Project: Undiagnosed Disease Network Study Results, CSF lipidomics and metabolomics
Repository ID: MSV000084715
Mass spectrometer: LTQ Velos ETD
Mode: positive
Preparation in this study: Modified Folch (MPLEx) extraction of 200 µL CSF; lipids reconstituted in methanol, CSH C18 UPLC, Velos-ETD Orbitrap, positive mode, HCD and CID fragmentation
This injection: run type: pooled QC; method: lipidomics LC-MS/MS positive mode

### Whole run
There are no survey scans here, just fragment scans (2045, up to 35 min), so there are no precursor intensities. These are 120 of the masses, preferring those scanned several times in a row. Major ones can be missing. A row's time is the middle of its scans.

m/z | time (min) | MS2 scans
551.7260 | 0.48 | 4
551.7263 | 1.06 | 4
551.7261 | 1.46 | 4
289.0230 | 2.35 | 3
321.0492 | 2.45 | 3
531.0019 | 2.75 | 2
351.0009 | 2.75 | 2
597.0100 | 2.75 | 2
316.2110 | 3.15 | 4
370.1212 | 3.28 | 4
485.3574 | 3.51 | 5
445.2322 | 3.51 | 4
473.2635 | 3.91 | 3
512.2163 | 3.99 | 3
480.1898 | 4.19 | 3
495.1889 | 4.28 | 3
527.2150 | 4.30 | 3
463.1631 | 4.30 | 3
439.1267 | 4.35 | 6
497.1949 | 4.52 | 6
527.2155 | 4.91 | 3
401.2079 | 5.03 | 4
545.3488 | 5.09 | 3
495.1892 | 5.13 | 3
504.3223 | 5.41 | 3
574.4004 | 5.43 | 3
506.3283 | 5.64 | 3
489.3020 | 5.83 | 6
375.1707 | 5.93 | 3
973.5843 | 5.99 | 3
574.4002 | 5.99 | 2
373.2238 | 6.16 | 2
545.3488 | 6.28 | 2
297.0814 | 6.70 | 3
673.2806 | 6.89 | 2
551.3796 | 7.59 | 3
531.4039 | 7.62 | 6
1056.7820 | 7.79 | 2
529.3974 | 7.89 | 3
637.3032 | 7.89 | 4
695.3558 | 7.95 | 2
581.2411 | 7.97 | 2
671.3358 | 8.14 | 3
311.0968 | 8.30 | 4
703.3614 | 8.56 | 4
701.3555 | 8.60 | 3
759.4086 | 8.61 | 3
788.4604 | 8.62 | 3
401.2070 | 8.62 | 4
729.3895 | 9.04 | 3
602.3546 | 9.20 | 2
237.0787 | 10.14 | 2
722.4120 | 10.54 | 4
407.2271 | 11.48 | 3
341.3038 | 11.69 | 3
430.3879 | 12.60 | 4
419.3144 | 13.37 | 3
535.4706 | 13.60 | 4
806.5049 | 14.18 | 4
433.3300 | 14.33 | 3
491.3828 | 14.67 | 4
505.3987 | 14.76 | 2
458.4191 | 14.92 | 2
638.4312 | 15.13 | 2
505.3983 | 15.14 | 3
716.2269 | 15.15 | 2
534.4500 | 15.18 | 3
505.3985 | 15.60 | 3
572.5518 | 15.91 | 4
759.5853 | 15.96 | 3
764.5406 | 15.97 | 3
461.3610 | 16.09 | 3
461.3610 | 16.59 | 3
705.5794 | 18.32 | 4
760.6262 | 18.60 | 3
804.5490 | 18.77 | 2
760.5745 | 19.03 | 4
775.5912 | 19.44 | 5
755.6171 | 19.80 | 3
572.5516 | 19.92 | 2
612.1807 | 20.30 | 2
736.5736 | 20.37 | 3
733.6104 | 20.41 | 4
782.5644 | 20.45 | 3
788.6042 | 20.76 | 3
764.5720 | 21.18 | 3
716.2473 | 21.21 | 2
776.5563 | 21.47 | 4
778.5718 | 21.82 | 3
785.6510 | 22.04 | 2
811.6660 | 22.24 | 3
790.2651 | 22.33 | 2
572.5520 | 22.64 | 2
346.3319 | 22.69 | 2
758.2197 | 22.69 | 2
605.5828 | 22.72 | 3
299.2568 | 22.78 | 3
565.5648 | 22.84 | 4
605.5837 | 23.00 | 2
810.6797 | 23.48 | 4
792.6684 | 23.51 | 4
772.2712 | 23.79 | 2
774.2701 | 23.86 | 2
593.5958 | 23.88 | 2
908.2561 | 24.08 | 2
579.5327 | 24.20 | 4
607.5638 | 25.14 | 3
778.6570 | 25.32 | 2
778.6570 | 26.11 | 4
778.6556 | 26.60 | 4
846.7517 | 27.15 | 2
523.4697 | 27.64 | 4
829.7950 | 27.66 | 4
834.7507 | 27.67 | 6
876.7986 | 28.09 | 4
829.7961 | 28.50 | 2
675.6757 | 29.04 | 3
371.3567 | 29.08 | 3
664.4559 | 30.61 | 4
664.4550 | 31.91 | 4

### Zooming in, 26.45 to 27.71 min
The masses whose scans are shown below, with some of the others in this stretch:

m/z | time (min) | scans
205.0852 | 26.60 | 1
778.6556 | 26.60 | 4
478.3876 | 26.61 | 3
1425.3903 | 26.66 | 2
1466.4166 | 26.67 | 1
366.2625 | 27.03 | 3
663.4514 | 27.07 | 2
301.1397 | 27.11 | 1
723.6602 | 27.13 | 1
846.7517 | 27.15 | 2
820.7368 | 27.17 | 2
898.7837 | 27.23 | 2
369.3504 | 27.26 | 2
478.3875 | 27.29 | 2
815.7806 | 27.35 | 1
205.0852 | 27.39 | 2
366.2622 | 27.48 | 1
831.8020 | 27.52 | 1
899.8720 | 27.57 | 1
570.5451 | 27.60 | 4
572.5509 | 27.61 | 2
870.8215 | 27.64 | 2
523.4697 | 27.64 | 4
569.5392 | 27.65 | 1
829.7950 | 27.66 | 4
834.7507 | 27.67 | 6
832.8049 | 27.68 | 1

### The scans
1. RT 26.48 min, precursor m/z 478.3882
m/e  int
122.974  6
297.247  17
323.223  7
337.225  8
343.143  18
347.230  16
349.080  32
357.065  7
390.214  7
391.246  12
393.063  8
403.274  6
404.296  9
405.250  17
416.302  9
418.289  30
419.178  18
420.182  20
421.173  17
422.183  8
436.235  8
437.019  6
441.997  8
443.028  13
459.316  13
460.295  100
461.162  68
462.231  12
Tentative composition C29H52NO4+. This scan alone may not settle the call. Much of the strong signal is not assigned to this ion.

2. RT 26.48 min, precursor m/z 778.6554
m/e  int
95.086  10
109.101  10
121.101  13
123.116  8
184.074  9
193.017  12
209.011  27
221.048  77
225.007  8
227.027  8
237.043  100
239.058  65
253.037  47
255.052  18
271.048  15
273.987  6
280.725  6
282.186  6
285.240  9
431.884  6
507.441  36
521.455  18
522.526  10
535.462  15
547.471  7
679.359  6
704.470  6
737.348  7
By mass alone: 123.116 C9H15+, 121.101 C9H13+, 109.101 C8H13+, 95.086 C7H11+. No confident formula. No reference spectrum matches.

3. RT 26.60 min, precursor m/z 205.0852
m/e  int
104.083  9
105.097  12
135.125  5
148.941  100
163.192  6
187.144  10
Tentative composition C12H13O3+. Much of the strong signal is not assigned to this ion.

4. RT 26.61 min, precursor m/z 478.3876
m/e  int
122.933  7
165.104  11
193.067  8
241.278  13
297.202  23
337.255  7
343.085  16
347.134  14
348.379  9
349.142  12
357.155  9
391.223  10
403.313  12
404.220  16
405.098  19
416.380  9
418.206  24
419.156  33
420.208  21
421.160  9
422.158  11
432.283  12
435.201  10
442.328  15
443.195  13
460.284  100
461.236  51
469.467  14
Tentative composition C29H52NO4+. This scan alone may not settle the call. Much of the strong signal is not assigned to this ion.

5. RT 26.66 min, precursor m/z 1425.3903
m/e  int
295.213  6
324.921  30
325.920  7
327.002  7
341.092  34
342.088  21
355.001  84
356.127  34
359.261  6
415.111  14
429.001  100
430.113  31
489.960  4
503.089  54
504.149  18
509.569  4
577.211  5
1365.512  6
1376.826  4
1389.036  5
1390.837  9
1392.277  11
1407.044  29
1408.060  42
Likely siloxane background ion. This scan alone may not settle the call. Estimated probability 0.93.

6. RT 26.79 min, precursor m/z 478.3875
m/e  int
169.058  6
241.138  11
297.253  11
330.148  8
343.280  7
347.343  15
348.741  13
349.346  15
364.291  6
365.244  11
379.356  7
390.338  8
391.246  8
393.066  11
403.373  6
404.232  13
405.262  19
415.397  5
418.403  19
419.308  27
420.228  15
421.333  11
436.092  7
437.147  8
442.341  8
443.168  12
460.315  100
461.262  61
Tentative composition C29H52NO4+. Much of the strong signal is not assigned to this ion.

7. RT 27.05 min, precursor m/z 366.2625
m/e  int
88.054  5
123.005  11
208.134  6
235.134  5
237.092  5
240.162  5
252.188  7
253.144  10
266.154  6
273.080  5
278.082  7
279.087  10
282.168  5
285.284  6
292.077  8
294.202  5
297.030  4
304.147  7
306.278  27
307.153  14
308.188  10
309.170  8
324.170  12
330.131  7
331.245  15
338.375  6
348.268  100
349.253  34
Tentative composition C21H36NO4+. Much of the strong signal is not assigned to this ion.

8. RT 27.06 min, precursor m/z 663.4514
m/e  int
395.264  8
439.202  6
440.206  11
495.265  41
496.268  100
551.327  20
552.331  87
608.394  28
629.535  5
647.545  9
[M+H]+ of C42H63O4P; best candidate, uncertain: Tris(2,4-di-tert-butylphenyl)phosphate, CC(C)(C)c1ccc(OP(=O)(Oc2ccc(C(C)(C)C)cc2C(C)(C)C)Oc2ccc(C(C)(C)C)cc2C(C)(C)C)c(C(C)(C)C)c1.

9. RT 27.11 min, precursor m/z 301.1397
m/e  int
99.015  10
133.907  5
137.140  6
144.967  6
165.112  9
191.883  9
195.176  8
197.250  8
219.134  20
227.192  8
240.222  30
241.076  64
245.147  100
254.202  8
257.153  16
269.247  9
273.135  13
Tentative composition C16H22NaO4+. This scan alone may not settle the call.

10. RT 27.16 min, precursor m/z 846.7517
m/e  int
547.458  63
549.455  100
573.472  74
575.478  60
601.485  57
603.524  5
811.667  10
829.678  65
Tentative composition C53H100NO6+.

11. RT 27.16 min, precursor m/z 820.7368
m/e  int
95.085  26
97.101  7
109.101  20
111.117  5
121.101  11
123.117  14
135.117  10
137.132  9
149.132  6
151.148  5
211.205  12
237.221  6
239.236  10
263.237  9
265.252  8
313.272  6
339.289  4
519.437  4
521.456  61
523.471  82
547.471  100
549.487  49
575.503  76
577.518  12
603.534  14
triacylglycerol; TG 48:2; C51H94O6; [M+NH4]+.
Fragment ions: m/z 95.085 C7H11+ | m/z 97.101 C7H13+ | m/z 109.101 C8H13+ | m/z 111.117 C8H15+ | m/z 121.101 C9H13+ | m/z 123.117 C9H15+ | m/z 135.117 C10H15+ | m/z 137.132 C10H17+ | m/z 149.132 C11H17+ | m/z 151.148 C11H19+ | m/z 211.205 C14H27O+ | m/z 237.221 C16H29O+ | m/z 239.236 C16H31O+ | m/z 263.237 C18H31O+ | m/z 265.252 C18H33O+ | m/z 313.272 C19H37O3+ | m/z 339.289 C21H39O3+ | m/z 521.456 C33H61O4+ | m/z 523.471 C33H63O4+ | m/z 547.471 C35H63O4+ | m/z 549.487 C35H65O4+ | m/z 575.503 C37H67O4+ | m/z 577.518 C37H69O4+ | m/z 603.534 C39H71O4+

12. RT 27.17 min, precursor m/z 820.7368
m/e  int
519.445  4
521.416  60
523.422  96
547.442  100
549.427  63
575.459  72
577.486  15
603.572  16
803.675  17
Tentative composition C51H98NO6+. Much of the strong signal is not assigned to this ion.

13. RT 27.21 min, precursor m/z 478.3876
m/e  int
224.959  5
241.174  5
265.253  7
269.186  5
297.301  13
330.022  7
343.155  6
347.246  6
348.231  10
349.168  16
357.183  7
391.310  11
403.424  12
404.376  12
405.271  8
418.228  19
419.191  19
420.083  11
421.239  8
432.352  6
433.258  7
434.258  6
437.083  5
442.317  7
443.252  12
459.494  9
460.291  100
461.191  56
Tentative composition C29H52NO4+. This scan alone may not settle the call. Much of the strong signal is not assigned to this ion.

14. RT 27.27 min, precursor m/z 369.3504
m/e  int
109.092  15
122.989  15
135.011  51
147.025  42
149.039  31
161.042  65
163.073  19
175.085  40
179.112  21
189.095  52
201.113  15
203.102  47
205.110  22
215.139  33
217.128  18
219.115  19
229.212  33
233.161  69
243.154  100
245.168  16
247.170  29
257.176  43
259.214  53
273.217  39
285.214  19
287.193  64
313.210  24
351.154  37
The ion is C27H45+. This scan alone may not settle the call. Much of the strong signal is not assigned to this ion.

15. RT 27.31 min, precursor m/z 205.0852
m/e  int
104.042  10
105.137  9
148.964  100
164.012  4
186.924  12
Tentative composition C12H13O3+. This scan alone may not settle the call. Much of the strong signal is not assigned to this ion.

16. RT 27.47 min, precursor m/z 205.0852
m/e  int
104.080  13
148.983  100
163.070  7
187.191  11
Tentative composition C12H13O3+. This scan alone may not settle the call. Much of the strong signal is not assigned to this ion.

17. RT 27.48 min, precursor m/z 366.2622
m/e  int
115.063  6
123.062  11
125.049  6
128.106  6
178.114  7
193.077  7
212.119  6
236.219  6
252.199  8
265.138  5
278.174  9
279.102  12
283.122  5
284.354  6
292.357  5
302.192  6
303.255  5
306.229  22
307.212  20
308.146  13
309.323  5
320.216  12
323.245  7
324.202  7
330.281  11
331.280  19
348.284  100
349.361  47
Tentative composition C21H36NO4+. This scan alone may not settle the call. Much of the strong signal is not assigned to this ion.

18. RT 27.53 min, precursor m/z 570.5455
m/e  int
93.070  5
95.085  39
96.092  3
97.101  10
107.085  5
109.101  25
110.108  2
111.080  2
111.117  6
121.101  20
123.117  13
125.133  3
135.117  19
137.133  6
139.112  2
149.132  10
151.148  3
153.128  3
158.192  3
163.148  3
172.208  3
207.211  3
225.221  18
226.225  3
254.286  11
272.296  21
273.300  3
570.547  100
By mass alone: 163.148 C12H19+, 153.128 C10H17O+, 151.148 C11H19+, 149.132 C11H17+, 139.112 C9H15O+, 137.133 C10H17+, 135.117 C10H15+, 125.133 C9H17+, 123.117 C9H15+, 121.101 C9H13+, 111.117 C8H15+, 111.080 C7H11O+, 109.101 C8H13+, 107.085 C8H11+, 97.101 C7H13+, 95.085 C7H11+, 93.070 C7H9+. No confident formula. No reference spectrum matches.

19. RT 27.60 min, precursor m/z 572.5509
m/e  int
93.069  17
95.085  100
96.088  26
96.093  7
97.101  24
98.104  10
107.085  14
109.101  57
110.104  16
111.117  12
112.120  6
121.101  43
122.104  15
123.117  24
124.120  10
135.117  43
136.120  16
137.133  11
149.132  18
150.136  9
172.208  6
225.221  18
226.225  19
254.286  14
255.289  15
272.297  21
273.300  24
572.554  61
By mass alone: 149.132 C11H17+, 137.133 C10H17+, 135.117 C10H15+, 123.117 C9H15+, 121.101 C9H13+, 111.117 C8H15+, 109.101 C8H13+, 107.085 C8H11+, 97.101 C7H13+, 95.085 C7H11+, 93.069 C7H9+. No confident formula. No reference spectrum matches.

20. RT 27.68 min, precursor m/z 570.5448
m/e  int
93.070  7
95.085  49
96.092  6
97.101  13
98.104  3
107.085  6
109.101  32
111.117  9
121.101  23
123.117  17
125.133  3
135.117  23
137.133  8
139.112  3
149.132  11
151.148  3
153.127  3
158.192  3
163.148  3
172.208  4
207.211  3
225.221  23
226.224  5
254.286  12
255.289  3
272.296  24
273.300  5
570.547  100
By mass alone: 163.148 C12H19+, 153.127 C10H17O+, 151.148 C11H19+, 149.132 C11H17+, 139.112 C9H15O+, 137.133 C10H17+, 135.117 C10H15+, 125.133 C9H17+, 123.117 C9H15+, 121.101 C9H13+, 111.117 C8H15+, 109.101 C8H13+, 107.085 C8H11+, 97.101 C7H13+, 95.085 C7H11+, 93.070 C7H9+. No confident formula. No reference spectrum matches.

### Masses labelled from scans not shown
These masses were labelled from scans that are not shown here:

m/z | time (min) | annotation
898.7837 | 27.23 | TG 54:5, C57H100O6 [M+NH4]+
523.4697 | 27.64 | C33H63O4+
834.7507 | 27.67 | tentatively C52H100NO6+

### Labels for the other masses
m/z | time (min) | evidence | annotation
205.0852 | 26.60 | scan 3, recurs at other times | tentatively C12H13O3+ (the spectrum may be mixed) (perhaps background, or a peak's tail)
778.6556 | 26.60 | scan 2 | unknown
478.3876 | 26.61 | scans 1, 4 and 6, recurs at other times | tentatively C29H52NO4+ (the spectrum may be mixed) (perhaps background, or a peak's tail)
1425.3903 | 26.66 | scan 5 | probably a siloxane background ion
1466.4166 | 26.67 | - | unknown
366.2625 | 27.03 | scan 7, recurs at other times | tentatively C21H36NO4+ (the spectrum may be mixed) (perhaps background, or a peak's tail)
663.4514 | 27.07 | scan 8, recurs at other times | tentatively Tris(2,4-di-tert-butylphenyl)phosphate, C42H63O4P [M+H]+, usually a lab contaminant (perhaps background, or a peak's tail)
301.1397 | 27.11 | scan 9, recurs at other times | tentatively C16H22NaO4+ (perhaps background, or a peak's tail)
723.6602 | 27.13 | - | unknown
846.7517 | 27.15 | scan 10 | tentatively C53H100NO6+
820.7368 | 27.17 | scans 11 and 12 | TG 48:2, C51H94O6 [M+NH4]+
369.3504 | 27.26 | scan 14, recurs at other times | probably C27H45+ (the spectrum may be mixed) (perhaps background, or a peak's tail)
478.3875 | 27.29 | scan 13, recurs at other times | tentatively C29H52NO4+ (the spectrum may be mixed) (perhaps background, or a peak's tail)
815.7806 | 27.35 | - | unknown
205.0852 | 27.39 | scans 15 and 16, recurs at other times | tentatively C12H13O3+ (the spectrum may be mixed) (perhaps background, or a peak's tail)
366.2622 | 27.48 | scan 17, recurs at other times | tentatively C21H36NO4+ (the spectrum may be mixed) (perhaps background, or a peak's tail)
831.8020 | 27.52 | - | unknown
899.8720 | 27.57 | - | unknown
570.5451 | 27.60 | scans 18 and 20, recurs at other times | unknown (perhaps background, or a peak's tail)
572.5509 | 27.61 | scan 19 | unknown
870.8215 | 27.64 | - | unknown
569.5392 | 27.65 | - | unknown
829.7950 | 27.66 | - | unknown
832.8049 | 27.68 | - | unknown